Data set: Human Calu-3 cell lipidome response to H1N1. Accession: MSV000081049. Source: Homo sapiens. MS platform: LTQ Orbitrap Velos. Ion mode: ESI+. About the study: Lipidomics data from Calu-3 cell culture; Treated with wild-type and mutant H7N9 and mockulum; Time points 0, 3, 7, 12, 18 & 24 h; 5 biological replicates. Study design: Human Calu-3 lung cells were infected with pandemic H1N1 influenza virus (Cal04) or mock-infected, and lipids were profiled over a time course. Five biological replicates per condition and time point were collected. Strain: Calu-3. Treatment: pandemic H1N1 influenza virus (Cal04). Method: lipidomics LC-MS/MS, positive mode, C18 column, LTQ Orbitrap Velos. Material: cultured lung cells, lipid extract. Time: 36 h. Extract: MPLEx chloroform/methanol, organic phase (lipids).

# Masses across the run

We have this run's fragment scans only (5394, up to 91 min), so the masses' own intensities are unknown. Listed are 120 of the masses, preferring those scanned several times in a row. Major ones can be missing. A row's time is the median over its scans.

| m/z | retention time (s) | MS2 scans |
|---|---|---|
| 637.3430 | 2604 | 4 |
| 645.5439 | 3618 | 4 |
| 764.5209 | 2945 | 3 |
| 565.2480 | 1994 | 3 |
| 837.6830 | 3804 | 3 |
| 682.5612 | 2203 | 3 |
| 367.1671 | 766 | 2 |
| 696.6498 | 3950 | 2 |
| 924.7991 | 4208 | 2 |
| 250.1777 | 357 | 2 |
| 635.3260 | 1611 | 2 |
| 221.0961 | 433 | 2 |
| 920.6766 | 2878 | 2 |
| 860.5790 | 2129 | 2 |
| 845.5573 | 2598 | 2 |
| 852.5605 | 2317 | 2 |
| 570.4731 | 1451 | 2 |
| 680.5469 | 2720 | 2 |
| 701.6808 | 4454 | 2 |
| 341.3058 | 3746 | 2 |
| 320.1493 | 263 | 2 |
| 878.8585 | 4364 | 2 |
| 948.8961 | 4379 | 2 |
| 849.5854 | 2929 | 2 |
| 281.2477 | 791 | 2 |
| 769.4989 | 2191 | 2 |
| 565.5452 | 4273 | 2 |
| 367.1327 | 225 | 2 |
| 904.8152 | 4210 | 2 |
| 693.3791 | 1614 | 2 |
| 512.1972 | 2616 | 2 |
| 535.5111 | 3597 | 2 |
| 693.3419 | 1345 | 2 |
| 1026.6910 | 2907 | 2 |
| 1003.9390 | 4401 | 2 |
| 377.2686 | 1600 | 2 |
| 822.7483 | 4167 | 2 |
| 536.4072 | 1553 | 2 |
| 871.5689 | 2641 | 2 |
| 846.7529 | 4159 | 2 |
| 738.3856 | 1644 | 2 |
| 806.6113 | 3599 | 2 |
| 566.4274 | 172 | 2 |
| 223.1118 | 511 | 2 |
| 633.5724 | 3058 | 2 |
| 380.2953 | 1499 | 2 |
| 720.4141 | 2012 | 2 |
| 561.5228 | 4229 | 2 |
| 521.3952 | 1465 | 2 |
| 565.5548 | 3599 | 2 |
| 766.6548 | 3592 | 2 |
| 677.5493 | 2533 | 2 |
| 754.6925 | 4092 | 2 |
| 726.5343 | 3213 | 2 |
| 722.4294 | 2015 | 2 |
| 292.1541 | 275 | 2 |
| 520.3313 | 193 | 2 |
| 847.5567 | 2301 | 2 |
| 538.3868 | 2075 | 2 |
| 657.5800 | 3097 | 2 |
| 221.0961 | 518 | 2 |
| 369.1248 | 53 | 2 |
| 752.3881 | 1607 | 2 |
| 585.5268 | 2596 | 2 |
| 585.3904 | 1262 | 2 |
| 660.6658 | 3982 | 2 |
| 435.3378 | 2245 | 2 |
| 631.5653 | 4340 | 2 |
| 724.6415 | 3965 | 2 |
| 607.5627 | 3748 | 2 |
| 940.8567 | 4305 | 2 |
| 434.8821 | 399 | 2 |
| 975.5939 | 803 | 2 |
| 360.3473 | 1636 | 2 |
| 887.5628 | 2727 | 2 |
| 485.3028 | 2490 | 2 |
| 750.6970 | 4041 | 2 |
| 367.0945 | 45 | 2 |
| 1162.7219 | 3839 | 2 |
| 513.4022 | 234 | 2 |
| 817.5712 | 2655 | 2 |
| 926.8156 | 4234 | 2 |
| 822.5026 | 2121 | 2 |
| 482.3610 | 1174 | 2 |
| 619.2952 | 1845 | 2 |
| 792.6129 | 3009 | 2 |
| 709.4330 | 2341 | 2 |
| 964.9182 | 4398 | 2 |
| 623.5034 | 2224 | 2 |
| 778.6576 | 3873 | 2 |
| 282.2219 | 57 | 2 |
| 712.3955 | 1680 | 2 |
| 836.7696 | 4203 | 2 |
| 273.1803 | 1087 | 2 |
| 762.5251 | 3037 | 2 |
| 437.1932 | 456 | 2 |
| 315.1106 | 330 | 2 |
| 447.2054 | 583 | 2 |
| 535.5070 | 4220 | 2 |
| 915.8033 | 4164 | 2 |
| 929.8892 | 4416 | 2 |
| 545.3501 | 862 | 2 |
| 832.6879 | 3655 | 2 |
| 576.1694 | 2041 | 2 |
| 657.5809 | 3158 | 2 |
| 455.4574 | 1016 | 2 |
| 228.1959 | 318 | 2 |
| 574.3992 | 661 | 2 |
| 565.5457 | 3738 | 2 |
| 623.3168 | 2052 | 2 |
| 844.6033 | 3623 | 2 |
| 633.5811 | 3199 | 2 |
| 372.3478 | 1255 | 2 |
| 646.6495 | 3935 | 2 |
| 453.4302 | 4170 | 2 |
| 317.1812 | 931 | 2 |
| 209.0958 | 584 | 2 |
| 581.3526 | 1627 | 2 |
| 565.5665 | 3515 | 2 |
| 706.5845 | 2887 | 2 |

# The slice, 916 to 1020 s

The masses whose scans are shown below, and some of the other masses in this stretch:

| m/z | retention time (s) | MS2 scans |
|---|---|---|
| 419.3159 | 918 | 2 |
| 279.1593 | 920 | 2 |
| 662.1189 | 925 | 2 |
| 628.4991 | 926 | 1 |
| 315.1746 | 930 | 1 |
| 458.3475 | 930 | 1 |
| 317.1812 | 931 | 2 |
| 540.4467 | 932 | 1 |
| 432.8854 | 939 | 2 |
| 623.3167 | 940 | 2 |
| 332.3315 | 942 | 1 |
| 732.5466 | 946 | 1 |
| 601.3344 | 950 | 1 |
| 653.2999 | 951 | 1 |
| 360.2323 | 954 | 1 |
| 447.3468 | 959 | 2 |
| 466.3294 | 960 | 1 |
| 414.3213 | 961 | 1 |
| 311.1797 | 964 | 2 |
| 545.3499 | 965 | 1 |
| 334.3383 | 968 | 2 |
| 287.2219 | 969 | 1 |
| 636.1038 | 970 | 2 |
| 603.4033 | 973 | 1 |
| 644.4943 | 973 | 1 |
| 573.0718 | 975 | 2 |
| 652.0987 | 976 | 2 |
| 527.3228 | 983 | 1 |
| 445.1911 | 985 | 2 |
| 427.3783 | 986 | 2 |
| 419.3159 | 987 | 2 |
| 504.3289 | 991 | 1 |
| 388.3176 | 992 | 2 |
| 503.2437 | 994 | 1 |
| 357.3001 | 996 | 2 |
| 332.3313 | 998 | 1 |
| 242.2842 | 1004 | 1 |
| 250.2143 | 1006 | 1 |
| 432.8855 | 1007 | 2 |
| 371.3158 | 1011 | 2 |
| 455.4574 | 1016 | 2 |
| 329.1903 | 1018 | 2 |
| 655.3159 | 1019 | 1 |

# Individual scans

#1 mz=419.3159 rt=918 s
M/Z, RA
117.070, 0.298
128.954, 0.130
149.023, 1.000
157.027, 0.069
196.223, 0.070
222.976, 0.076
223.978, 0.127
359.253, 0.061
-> Fragments: 149.023 C8H5O3+, 117.070 C9H9+. Ion C26H43O4+, likely [M+H]+ of C26H42O4; structure open. (p = 0.70). Likely class: Benzene and substituted derivatives.
Structure candidates for C26H42O4 [M+H]+, most likely first:
- Diisononyl phthalate, CC(C)CCCCCCOC(=O)c1ccccc1C(=O)OCCCCCCC(C)C 0.15
- Octyl decyl phthalate, CCCCCCCCCCOC(=O)c1ccccc1C(=O)OCCCCCCCC 0.05
- other 0.80

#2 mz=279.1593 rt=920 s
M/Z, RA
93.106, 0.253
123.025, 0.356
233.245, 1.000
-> The ion is C16H23O4+. A better scan would help confirm this.

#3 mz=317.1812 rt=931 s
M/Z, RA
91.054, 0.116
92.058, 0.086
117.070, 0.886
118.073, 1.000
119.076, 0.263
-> Small ions: 117.070 C9H9+, 91.054 C7H7+. No confident formula. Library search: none.

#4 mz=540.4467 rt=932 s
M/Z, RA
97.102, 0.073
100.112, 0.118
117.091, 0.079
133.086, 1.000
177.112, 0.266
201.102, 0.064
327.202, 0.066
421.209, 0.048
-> Fragment formulas: 327.202 C14H31O8+, 117.091 C6H13O2+, 97.102 C7H13+. [M+NH4]+ of C28H58O8; a weak lead is CCCCCCCCCCCCCCOCCOCCOCCOCCOCCOCCOCCO or something close to it. (p = 0.52). Likely class: Organooxygen compounds.
Structure candidates for C28H58O8 [M+NH4]+, most likely first:
- CCCCCCCCCCCCCCOCCOCCOCCOCCOCCOCCOCCO 0.32
- other 0.68

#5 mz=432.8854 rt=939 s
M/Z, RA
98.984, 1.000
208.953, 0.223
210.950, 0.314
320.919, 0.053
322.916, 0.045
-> Likely inorganic or metal-containing ion. (p = 0.80)

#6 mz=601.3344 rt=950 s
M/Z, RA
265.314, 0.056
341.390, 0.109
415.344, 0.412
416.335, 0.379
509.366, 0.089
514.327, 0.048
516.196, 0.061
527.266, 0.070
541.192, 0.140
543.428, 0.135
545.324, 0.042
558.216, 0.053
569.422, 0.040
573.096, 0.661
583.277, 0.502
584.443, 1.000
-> Tentative composition C27H54O12P+. This ion alone may not settle the call. Much of the strong signal is not assigned to this ion.

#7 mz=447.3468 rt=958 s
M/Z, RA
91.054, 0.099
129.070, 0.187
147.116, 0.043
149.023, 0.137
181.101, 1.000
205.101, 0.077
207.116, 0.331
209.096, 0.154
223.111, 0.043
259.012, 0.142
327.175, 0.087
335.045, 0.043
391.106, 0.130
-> Assigned product ions: 207.116 C16H15+, 181.101 C14H13+, 129.070 C10H9+. Tentative composition C28H47O4+. (p = 0.54) Likely class: Benzene and substituted derivatives.

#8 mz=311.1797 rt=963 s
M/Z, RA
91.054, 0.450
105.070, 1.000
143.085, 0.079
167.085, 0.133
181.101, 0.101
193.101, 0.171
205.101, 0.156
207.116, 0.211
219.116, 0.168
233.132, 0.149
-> Mass differences fit C6H6 to 233.132. Formula candidates: C24H23+ 0.79; C16H27N2O2S+ 0.18. Under C24H23+: fragments: 105.070 C8H9+, 91.054 C7H7+. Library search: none.

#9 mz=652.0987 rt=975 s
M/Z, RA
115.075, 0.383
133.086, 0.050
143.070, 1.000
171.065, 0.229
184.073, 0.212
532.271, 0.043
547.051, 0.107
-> Small ions: 133.086 C6H13O3+. No confident formula. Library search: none.

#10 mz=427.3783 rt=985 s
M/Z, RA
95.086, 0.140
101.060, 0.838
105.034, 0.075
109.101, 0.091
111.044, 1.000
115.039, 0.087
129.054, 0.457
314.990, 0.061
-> Fragments: 129.054 C6H9O3+, 111.044 C6H7O2+, 101.060 C5H9O2+. Ion C26H51O4+, likely [M+H]+ of C26H50O4; structure open. (p = 0.97). Likely class: Fatty Acyls.
Structure candidates for C26H50O4 [M+H]+, most likely first:
- bis(8-methylnonyl) hexanedioate, CC(C)CCCCCCCOC(=O)CCCCC(=O)OCCCCCCCC(C)C 0.21
- didecyl hexanedioate, CCCCCCCCCCOC(=O)CCCCC(=O)OCCCCCCCCCC 0.08
- bis(5-methyl-2-propan-2-ylhexyl) hexanedioate, CC(C)CCC(COC(=O)CCCCC(=O)OCC(CCC(C)C)C(C)C)C(C)C 0.03
- other 0.68

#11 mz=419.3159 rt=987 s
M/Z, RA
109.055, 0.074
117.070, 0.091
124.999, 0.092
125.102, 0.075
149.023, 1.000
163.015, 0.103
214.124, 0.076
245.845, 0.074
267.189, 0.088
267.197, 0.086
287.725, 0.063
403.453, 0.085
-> Peaks explained: 149.023 C8H5O3+, 117.070 C9H9+. Ion C26H43O4+, likely [M+H]+ of C26H42O4; structure open. (p = 0.76) Likely class: Benzene and substituted derivatives.

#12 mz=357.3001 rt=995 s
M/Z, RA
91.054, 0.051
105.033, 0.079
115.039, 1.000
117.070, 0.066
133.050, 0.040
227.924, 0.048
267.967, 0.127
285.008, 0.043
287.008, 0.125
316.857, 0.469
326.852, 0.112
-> Fragments: 133.050 C5H9O4+, 117.070 C9H9+, 115.039 C5H7O3+, 105.033 C7H5O+, 91.054 C7H7+. Tentative composition C21H41O4+. (p = 0.62) Likely class: Fatty Acyls.

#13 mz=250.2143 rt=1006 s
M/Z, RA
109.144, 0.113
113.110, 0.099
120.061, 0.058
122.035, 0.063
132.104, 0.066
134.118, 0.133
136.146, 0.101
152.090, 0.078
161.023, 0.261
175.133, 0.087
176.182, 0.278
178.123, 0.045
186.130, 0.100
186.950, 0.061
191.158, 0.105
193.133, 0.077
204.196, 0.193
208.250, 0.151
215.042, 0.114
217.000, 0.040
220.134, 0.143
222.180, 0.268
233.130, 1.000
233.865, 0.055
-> Small ions: 134.118 C6H16NO2+. No confident formula. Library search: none.

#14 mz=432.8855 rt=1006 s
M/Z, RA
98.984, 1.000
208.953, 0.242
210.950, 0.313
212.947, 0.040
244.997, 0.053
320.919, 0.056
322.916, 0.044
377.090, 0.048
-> Likely inorganic or metal-containing ion. (p = 0.80)

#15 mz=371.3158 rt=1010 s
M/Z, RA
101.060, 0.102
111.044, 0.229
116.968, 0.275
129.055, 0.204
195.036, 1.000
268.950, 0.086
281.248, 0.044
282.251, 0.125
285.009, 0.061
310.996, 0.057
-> Assigned product ions: 129.055 C6H9O3+, 111.044 C6H7O2+. The ion is C22H43O4+. Much of the strong signal is not assigned to this ion.

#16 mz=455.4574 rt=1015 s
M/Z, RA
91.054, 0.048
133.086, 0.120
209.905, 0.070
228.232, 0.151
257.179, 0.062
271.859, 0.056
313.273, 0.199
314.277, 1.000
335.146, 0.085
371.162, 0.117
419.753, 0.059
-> Tentative composition C28H59N2O2+. A better scan would help confirm this. Much of the strong signal is not assigned to this ion.

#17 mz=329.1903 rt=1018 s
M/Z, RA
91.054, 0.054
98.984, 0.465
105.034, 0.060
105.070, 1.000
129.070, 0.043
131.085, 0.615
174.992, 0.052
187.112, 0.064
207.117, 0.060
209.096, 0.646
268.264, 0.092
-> Assigned ions: 209.096 C15H13O+, 131.085 C10H11+, 105.070 C8H9+. Ion C24H25O+, likely [M+H]+ of C24H24O; structure open. (p = 0.70).
Structure candidates for C24H24O [M+H]+, most likely first:
- CC(CC(CC(=O)c1ccccc1)c1ccccc1)c1ccccc1 (in silico) 0.15
- other 0.85

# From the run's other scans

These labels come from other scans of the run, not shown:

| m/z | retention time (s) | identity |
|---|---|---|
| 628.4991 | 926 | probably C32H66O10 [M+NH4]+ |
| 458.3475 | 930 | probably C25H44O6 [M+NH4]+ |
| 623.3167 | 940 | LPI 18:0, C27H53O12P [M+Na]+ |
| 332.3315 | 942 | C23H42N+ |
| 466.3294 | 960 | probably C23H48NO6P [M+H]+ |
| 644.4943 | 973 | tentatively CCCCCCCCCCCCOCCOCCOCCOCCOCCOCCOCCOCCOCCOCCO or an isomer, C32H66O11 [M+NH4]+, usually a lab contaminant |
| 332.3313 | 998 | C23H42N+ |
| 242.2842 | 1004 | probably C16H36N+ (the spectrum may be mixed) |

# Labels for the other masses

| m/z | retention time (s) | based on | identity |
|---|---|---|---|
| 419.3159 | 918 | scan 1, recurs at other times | probably C26H42O4 [M+H]+ (perhaps background, or a peak's tail) |
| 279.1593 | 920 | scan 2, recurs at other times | probably C16H23O4+ (perhaps background, or a peak's tail) |
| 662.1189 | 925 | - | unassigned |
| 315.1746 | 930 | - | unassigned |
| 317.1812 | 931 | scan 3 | unassigned |
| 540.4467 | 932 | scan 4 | tentatively CCCCCCCCCCCCCCOCCOCCOCCOCCOCCOCCOCCO or an isomer, C28H58O8 [M+NH4]+, usually a lab contaminant |
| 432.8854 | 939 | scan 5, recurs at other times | probably an inorganic or metal-containing ion (perhaps background, or a peak's tail) |
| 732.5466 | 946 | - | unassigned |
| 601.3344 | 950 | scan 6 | tentatively C27H54O12P+ (the spectrum may be mixed) |
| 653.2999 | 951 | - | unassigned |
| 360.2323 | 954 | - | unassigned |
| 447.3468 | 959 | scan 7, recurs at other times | tentatively C28H47O4+ (perhaps background, or a peak's tail) |
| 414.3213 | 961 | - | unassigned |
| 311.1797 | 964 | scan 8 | unassigned |
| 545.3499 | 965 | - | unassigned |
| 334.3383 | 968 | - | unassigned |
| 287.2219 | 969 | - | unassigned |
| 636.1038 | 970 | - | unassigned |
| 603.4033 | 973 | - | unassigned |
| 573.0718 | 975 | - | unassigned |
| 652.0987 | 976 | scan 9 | unassigned |
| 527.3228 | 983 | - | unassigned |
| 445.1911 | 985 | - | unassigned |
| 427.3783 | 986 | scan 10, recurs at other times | probably C26H50O4 [M+H]+ (perhaps background, or a peak's tail) |
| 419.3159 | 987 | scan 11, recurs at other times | probably C26H42O4 [M+H]+ (perhaps background, or a peak's tail) |
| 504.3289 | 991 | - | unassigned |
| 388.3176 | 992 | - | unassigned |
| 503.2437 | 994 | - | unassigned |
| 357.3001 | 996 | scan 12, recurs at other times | tentatively C21H41O4+ (perhaps background, or a peak's tail) |
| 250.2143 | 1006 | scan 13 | unassigned |
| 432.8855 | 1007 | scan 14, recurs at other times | probably an inorganic or metal-containing ion (perhaps background, or a peak's tail) |
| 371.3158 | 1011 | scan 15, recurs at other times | probably C22H43O4+ (the spectrum may be mixed) (perhaps background, or a peak's tail) |
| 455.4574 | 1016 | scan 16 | tentatively C28H59N2O2+ (the spectrum may be mixed) |
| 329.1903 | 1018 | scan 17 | probably C24H24O [M+H]+ |
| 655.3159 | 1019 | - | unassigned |